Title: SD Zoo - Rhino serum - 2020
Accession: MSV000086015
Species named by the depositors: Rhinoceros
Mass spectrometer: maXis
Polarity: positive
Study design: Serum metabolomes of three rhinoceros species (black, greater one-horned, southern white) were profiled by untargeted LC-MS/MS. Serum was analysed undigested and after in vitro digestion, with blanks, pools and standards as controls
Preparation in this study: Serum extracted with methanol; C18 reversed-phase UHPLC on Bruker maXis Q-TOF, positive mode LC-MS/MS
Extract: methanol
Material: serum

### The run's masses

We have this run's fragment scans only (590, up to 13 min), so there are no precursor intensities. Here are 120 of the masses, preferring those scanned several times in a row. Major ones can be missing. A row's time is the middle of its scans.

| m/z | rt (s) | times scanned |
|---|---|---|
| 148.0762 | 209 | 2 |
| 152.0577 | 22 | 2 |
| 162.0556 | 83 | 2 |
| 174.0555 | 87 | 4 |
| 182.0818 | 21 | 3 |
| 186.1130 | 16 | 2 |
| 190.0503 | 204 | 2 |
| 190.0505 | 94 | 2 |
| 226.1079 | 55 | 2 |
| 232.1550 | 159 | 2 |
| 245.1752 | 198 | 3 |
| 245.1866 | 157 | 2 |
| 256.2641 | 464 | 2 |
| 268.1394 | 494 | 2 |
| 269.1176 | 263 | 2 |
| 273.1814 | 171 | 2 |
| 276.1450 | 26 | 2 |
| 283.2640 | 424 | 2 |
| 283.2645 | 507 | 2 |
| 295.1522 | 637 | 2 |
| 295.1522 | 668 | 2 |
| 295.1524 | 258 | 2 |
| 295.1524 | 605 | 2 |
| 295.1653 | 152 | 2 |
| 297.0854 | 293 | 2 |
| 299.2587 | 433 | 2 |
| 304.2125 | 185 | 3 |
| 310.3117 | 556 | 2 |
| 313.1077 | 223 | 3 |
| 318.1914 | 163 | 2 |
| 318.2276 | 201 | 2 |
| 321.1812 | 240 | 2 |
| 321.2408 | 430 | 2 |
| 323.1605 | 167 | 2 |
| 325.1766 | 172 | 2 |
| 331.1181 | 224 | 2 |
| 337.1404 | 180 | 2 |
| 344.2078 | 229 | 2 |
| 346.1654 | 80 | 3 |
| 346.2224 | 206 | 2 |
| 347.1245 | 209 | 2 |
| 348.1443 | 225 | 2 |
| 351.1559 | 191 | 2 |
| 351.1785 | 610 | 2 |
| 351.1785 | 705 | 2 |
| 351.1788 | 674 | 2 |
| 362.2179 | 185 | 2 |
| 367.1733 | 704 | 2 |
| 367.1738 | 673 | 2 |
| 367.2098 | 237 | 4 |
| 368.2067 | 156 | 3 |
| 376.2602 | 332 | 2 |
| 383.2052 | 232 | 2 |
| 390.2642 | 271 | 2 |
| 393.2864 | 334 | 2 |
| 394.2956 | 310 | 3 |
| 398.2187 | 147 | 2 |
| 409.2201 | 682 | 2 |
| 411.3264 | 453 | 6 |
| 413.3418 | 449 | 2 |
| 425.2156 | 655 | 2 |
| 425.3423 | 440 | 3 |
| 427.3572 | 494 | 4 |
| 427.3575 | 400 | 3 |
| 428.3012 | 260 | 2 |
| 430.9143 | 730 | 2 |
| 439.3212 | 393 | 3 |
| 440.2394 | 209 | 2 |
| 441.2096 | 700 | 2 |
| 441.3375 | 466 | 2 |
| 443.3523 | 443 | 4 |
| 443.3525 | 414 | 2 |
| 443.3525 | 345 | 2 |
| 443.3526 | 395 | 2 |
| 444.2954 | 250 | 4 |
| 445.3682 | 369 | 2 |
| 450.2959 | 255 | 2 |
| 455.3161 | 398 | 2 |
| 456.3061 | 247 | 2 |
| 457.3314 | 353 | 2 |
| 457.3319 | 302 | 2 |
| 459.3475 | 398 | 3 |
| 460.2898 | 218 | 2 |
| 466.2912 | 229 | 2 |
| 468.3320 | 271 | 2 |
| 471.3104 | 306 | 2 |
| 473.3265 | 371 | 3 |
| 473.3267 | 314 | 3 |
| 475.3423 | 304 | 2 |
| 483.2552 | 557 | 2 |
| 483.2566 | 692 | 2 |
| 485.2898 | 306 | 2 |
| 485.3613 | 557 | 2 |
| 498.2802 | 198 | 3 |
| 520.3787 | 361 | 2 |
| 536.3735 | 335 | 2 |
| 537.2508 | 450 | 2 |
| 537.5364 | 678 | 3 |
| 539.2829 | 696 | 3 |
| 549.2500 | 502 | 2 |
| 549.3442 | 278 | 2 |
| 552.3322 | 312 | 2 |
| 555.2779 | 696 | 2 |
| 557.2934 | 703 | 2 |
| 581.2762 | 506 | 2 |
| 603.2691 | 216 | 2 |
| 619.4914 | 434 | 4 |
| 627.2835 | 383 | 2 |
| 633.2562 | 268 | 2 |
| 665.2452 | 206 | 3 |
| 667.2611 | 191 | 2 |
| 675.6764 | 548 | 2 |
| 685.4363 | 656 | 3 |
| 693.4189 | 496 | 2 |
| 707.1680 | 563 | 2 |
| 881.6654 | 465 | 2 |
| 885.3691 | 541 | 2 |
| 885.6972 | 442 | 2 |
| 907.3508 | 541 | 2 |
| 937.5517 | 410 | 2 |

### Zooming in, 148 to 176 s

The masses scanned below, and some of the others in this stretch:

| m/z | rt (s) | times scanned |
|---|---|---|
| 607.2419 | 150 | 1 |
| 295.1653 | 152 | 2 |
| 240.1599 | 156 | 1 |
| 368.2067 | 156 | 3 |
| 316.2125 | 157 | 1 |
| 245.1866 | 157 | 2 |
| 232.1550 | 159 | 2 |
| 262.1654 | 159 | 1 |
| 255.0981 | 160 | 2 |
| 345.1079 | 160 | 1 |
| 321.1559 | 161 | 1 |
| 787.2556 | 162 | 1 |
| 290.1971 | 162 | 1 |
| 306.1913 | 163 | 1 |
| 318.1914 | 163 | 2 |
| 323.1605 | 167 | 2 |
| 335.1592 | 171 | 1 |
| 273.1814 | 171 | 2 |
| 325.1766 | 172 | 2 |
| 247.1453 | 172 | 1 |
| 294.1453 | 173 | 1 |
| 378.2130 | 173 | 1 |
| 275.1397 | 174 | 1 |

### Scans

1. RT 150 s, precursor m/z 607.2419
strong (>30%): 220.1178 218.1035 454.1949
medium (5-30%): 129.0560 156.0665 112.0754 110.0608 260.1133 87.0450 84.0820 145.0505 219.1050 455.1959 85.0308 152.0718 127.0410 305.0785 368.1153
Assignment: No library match. No formula scored well. Fragments with one fitting formula: 129.0560 C6H9O3+, 87.0450 C4H7O2+, 84.0820 C5H10N+.

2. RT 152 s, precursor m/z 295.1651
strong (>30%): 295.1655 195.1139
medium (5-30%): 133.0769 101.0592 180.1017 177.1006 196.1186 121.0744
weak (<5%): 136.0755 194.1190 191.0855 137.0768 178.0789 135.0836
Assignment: Tentative composition C15H23N2O4+. Confidence 0.61.

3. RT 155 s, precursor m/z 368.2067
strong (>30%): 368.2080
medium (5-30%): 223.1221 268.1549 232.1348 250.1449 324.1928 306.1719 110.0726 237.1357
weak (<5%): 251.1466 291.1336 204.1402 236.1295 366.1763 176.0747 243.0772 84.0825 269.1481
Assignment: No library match. Ranked ion formulas (unconfirmed): C19H30NO6+ 0.45.

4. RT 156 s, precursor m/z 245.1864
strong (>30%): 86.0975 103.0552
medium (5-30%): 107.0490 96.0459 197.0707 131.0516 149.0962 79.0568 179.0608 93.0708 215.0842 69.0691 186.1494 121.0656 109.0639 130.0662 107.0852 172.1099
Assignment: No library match. Ranked ion formulas (unconfirmed): C12H25N2O3+ 0.43. Fragments with one fitting formula: 86.0975 C5H12N+, 69.0691 C5H9+. Possible markers: 86.0975 (leucine or isoleucine immonium).

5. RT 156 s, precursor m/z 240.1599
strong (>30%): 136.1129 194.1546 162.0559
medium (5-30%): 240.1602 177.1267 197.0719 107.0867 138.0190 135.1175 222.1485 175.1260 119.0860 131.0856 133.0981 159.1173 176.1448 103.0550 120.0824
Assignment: Peaks explained: 194.1546 C12H20NO+, 136.1129 C9H14N+, 107.0867 C8H11+. Composition C13H22NO3+; not identified further. Confidence 0.99.

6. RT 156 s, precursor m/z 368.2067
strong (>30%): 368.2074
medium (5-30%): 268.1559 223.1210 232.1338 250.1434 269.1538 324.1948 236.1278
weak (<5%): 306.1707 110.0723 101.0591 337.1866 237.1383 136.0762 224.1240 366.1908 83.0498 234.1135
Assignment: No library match. Ranked ion formulas (unconfirmed): C19H30NO6+ 0.55. Under C19H30NO6+: peaks explained: 269.1538 C18H21O2+, 268.1559 C14H22NO4+, 232.1338 C14H18NO2+.

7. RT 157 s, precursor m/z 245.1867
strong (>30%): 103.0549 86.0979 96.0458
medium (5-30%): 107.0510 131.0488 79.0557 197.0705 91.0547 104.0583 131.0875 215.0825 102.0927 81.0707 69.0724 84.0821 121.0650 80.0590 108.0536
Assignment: Tentative composition C12H25N2O3+. This spectrum alone may not be enough to confirm it. Confidence 0.68.

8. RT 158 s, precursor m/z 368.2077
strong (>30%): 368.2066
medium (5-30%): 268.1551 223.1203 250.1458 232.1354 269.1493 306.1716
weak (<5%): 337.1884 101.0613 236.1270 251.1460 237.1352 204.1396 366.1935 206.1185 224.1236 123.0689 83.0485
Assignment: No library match. Ranked ion formulas (unconfirmed): C19H30NO6+ 0.62. Fragments with one fitting formula: 101.0613 C5H9O2+.

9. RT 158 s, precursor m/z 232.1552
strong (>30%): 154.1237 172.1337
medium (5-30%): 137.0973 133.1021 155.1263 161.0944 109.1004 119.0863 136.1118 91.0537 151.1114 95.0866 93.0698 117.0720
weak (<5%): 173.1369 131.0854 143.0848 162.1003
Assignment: Composition C11H22NO4+; not identified further. Confidence 1.00.

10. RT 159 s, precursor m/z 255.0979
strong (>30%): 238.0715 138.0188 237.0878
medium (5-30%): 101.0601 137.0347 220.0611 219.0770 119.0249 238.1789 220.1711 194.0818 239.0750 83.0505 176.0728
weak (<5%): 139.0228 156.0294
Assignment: Assigned ions: 238.0715 C11H12NO5+, 237.0878 C11H13N2O4+, 220.0611 C11H10NO4+, 138.0188 C6H4NO3+, 137.0347 C6H5N2O2+, 101.0601 C5H9O2+. Composition C11H15N2O5+; not identified further. Confidence 1.00.

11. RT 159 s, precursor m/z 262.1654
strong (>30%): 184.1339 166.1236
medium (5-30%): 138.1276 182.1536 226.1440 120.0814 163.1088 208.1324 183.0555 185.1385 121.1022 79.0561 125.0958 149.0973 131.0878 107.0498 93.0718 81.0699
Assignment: Likely formula C12H23NO5 ([M+H]+, ion C12H24NO5+). Confidence 0.97.

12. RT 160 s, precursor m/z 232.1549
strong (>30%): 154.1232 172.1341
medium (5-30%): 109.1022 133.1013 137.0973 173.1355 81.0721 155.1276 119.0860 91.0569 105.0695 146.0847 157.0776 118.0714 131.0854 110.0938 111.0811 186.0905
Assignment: Composition C11H22NO4+; not identified further. Confidence 0.99.

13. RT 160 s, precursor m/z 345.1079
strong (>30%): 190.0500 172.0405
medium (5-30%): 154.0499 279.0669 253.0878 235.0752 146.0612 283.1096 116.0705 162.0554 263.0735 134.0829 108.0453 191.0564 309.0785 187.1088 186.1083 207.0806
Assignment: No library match. Ranked ion formulas (unconfirmed): C17H17N2O6+ 0.21. Fragments with one fitting formula: 116.0705 C5H10NO2+.

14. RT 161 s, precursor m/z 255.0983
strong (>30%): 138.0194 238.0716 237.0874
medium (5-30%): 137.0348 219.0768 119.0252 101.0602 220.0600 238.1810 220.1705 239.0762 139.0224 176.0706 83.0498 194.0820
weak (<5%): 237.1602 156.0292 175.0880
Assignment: Peaks explained: 238.0716 C11H12NO5+, 237.0874 C11H13N2O4+, 138.0194 C6H4NO3+, 137.0348 C6H5N2O2+. Composition C11H15N2O5+; not identified further. Confidence 1.00.

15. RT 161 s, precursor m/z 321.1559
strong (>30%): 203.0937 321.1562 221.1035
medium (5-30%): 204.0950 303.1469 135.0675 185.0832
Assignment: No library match. Ranked ion formulas (unconfirmed): C15H21N4O4+ 0.43. Mass differences fit H2O to 303.1469.

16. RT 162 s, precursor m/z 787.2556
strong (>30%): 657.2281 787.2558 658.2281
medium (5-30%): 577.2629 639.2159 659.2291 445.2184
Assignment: Tentative composition C31H44N6O16P+.

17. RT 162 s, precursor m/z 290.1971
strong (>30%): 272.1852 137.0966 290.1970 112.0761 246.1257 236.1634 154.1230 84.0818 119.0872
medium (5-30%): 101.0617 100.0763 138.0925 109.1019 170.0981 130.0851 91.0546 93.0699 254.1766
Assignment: Fragment formulas: 272.1852 C14H26NO4+, 154.1230 C9H16NO+, 137.0966 C9H13O+, 112.0761 C6H10NO+. Likely formula C14H27NO5 ([M+H]+, ion C14H28NO5+). Confidence 0.93.

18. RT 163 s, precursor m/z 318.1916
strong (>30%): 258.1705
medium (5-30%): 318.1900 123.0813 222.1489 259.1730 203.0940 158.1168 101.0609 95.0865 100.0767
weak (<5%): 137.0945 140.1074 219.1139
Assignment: Assigned ions: 258.1705 C13H24NO4+, 222.1489 C13H20NO2+, 203.0940 C9H15O5+, 123.0813 C8H11O+. Tentative composition C15H28NO6+. Confidence 0.79.

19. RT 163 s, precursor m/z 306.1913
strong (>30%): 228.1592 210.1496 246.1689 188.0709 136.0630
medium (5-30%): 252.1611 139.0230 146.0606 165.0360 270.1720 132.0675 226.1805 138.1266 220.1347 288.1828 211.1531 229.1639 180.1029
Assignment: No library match. No formula scored well. Mass differences fit H2O to 288.1828, 2 H2O to 270.1720, 3 H2O to 252.1611.

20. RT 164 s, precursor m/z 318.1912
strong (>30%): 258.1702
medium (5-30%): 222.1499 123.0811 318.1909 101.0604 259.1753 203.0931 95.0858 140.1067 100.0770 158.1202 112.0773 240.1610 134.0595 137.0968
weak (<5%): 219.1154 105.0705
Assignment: Tentative composition C15H28NO6+. Confidence 0.79.

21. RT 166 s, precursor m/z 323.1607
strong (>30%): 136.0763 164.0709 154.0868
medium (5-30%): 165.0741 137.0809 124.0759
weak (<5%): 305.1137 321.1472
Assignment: Composition C16H23N2O5+; not identified further. Confidence 0.99.

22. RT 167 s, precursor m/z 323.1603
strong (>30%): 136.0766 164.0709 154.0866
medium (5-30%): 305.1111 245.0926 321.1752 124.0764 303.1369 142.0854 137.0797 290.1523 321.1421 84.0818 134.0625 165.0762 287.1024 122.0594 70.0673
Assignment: Composition C16H23N2O5+; not identified further. Confidence 0.99.

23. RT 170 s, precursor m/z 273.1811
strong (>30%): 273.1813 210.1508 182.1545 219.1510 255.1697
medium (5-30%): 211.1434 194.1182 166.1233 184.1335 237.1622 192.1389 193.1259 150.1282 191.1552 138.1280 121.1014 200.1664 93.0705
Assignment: Fragments: 210.1508 C12H20NO2+, 182.1545 C11H20NO+. Tentative composition C13H25N2O4+. Confidence 0.74.

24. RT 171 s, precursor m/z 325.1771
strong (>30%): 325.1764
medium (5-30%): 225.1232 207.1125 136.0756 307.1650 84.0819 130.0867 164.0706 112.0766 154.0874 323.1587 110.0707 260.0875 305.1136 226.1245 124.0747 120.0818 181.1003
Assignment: Fragments: 307.1650 C16H23N2O4+, 225.1232 C11H17N2O3+, 207.1125 C11H15N2O2+, 136.0756 C8H10NO+. Tentative composition C16H25N2O5+. Confidence 0.59.

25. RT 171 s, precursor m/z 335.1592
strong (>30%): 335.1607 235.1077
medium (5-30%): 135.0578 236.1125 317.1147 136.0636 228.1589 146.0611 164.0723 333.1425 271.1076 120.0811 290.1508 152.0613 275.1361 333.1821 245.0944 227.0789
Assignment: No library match. No formula scored well. Fragments with one fitting formula: 120.0811 C8H10N+.

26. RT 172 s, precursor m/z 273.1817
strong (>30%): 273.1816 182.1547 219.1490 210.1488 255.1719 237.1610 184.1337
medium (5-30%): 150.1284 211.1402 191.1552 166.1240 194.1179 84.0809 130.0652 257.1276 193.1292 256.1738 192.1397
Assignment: Tentative composition C13H25N2O4+. Confidence 0.74.

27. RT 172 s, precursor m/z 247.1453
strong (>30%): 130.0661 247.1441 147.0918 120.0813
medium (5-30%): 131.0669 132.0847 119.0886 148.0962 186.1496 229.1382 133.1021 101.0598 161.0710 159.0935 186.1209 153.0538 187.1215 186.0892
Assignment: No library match. Ranked ion formulas (unconfirmed): C14H19N2O2+ 0.65. Fragments with one fitting formula: 133.1021 C10H13+, 130.0661 C9H8N+, 120.0813 C8H10N+. Possible markers: 130.0661 (indole methylene), 120.0813 (phenylalanine immonium).

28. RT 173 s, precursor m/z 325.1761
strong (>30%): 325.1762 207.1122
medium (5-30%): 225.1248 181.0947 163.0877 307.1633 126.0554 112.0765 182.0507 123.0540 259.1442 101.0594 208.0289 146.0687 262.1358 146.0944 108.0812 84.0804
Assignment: Likely formula C16H24N2O5 ([M+H]+, ion C16H25N2O5+). A better scan would help confirm this. Confidence 0.73.
Structure candidates for C16H24N2O5 [M+H]+, most likely first:
- CC(C)(C)OC(=O)NC(CO)CNC(=O)OCc1ccccc1 (0.11)
- Z-DAP(BOC)-OL, CC(C)(C)OC(=O)NCC(CO)NC(=O)OCc1ccccc1 (0.10)
- something else (0.79)

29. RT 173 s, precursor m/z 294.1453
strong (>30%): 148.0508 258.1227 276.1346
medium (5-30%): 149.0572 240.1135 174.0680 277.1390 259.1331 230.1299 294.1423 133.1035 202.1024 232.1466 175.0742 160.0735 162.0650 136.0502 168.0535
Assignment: Likely formula C14H19N3O4 ([M+H]+, ion C14H20N3O4+). Confidence 0.94.
Structure candidates for C14H19N3O4 [M+H]+, most likely first:
- O=C(O)CCCCCCC(O)c1cnc2cc[nH]c(=O)n12 (in silico) (0.09)
- O=c1[nH]cnc2c(CCC3CC(CO)C(O)C3O)c[nH]c12 (in silico) (0.03)
- something else (0.88)

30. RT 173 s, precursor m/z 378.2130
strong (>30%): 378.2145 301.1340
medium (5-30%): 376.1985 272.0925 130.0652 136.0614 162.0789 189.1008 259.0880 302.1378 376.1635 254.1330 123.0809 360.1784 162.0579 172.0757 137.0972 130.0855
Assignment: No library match. No formula scored well.

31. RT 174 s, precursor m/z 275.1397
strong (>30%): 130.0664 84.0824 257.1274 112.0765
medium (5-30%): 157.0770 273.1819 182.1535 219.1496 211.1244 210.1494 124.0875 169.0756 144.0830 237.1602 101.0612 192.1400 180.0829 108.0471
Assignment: Likely formula C15H18N2O3 ([M+H]+, ion C15H19N2O3+). Confidence 0.95.
Structure candidates for C15H18N2O3 [M+H]+, most likely first:
- O=C(O)CCCCNCC(=O)c1c[nH]c2ccccc12 (in silico) (0.11)
- something else (0.89)

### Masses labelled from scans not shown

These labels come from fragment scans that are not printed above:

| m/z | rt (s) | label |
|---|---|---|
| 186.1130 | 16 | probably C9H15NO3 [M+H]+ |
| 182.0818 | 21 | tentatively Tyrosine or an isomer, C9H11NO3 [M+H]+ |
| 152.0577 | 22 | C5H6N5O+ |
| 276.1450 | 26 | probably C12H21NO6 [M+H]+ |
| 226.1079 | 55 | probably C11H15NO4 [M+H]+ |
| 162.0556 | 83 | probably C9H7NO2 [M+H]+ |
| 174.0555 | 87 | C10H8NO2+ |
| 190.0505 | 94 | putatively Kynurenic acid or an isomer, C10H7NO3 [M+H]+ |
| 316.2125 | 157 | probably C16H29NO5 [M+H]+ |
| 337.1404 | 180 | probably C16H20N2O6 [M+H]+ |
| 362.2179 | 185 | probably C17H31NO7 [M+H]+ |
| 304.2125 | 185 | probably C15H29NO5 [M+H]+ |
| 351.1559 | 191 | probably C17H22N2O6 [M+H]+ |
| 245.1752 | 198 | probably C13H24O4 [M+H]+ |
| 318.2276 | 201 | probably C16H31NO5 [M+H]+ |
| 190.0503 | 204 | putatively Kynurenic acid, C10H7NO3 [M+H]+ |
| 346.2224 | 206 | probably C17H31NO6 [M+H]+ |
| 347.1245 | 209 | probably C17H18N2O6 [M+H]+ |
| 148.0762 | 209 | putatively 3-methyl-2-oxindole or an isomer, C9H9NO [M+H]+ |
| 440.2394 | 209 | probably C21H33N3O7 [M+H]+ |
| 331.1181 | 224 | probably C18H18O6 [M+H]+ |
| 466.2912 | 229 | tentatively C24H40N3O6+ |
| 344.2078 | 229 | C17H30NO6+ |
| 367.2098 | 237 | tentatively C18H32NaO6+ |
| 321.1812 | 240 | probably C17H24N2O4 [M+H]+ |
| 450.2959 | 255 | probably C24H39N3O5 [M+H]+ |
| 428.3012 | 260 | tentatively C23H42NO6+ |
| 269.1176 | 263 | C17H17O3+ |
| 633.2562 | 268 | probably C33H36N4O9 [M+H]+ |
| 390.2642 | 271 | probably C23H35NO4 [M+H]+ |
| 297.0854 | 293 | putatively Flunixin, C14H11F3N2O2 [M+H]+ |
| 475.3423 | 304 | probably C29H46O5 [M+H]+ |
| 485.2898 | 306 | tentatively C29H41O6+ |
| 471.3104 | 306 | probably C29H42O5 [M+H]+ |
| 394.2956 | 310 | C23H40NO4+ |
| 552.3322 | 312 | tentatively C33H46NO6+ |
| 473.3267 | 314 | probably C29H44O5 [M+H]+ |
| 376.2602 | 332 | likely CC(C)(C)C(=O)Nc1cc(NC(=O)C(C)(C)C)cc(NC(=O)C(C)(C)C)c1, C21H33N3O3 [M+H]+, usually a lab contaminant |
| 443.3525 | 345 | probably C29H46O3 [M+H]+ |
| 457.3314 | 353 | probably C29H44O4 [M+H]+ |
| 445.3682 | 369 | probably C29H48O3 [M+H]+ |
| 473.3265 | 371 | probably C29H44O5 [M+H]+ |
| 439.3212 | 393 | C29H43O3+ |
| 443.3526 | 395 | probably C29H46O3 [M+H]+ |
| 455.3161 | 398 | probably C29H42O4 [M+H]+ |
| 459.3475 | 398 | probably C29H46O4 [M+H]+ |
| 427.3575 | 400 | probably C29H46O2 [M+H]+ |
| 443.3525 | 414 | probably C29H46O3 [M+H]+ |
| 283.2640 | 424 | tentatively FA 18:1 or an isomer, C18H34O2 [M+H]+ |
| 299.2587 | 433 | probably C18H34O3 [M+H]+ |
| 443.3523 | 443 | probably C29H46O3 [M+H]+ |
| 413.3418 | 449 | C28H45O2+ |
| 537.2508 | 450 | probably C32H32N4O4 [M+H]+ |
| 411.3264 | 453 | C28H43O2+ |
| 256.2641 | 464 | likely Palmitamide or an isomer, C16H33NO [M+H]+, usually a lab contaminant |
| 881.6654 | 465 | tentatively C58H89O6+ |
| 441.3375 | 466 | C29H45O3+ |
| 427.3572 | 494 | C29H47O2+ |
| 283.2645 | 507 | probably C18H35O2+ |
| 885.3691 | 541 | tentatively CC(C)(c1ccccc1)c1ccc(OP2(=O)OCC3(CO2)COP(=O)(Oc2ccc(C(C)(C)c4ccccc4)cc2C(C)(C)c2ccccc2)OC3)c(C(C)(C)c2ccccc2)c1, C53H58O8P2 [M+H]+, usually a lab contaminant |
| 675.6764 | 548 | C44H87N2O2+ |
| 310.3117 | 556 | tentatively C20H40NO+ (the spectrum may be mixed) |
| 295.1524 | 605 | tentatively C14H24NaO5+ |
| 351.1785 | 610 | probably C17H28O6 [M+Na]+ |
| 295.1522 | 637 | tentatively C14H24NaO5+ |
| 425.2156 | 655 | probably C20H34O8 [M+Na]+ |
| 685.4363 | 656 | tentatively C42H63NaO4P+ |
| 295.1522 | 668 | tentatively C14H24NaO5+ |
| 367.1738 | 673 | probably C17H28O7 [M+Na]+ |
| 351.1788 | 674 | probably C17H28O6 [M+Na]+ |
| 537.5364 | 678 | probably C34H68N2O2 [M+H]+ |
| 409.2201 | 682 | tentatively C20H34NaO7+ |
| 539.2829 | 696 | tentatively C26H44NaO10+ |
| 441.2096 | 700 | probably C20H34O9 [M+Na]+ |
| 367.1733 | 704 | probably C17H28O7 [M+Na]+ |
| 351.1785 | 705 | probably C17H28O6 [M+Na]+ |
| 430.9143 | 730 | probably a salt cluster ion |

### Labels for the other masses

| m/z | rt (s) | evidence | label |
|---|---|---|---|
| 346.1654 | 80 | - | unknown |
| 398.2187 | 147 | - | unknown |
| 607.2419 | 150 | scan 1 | unknown |
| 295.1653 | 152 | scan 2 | tentatively C15H23N2O4+ |
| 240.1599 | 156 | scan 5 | C13H22NO3+ |
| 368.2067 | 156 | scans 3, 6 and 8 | unknown |
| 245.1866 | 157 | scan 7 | tentatively C12H25N2O3+ |
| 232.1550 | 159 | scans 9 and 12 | C11H22NO4+ |
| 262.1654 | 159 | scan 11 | probably C12H23NO5 [M+H]+ |
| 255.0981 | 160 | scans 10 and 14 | C11H15N2O5+ |
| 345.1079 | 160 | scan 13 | unknown |
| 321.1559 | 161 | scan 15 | unknown |
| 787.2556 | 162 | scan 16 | tentatively C31H44N6O16P+ |
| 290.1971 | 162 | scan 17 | probably C14H27NO5 [M+H]+ |
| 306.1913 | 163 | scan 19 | unknown |
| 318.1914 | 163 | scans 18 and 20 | tentatively C15H28NO6+ |
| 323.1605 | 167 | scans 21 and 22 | C16H23N2O5+ |
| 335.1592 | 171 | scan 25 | unknown |
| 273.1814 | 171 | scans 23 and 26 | tentatively C13H25N2O4+ |
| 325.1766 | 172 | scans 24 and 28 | probably C16H24N2O5 [M+H]+ |
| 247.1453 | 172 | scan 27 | unknown |
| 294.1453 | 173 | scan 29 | probably C14H19N3O4 [M+H]+ |
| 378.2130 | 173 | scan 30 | unknown |
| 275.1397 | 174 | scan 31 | probably C15H18N2O3 [M+H]+ |
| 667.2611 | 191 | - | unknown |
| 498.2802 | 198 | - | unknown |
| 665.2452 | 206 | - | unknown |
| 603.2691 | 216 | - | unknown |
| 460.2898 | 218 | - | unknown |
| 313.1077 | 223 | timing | probably [M+H-H2O]+ of the molecule that gives 331.1181 (C18H18O6) |
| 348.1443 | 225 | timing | probably [M+NH4]+ of the molecule that gives 331.1181 (C18H18O6) |
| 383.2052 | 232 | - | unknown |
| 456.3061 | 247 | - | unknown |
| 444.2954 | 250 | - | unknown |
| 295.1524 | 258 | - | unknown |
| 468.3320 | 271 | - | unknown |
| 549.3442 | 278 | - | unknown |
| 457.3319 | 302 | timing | probably [M+H-H2O]+ of the molecule that gives 475.3423 (C29H46O5) |
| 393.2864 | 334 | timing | probably [M+NH4]+ of the molecule that gives 376.2602 (C21H33N3O3), usually a lab contaminant |
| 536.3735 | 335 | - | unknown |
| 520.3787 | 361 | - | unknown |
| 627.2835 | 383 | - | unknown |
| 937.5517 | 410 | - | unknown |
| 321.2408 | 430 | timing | probably [M+Na]+ of the molecule that gives 299.2587 (C18H34O3) |
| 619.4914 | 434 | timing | probably [2M+Na]+ of the molecule that gives 299.2587 (C18H34O3) |
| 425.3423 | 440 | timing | probably [M+H-H2O]+ of the molecule that gives 443.3523 (C29H46O3) |
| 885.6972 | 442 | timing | probably [2M+H]+ of the molecule that gives 443.3523 (C29H46O3) |
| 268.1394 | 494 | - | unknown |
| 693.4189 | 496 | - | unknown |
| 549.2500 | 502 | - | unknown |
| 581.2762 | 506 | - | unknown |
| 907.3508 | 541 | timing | probably [M+Na]+ of the molecule that gives 885.3691 (C53H58O8P2), usually a lab contaminant |
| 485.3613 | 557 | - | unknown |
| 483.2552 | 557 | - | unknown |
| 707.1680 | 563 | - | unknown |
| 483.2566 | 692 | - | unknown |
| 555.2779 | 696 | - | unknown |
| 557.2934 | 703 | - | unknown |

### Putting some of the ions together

- At 224 s, 3 masses probably come from one molecule, C18H18O6: 331.1181 [M+H]+, 348.1443 [M+NH4]+ and 313.1077 [M+H-H2O]+.
- At 304 s, 2 masses probably come from one molecule, C29H46O5: 475.3423 [M+H]+ and 457.3319 [M+H-H2O]+.
- At 332 s, 2 masses probably come from one molecule, likely CC(C)(C)C(=O)Nc1cc(NC(=O)C(C)(C)C)cc(NC(=O)C(C)(C)C)c1 (C21H33N3O3), usually a lab contaminant: 376.2602 [M+H]+ and 393.2864 [M+NH4]+.
- At 433 s, 3 masses probably come from one molecule, C18H34O3: 299.2587 [M+H]+, 321.2408 [M+Na]+ and 619.4914 [2M+Na]+.
- At 443 s, 3 masses probably come from one molecule, C29H46O3: 443.3523 [M+H]+, 425.3423 [M+H-H2O]+ and 885.6972 [2M+H]+.
- At 541 s, 2 masses probably come from one molecule, tentatively CC(C)(c1ccccc1)c1ccc(OP2(=O)OCC3(CO2)COP(=O)(Oc2ccc(C(C)(C)c4ccccc4)cc2C(C)(C)c2ccccc2)OC3)c(C(C)(C)c2ccccc2)c1 (C53H58O8P2), usually a lab contaminant: 885.3691 [M+H]+ and 907.3508 [M+Na]+.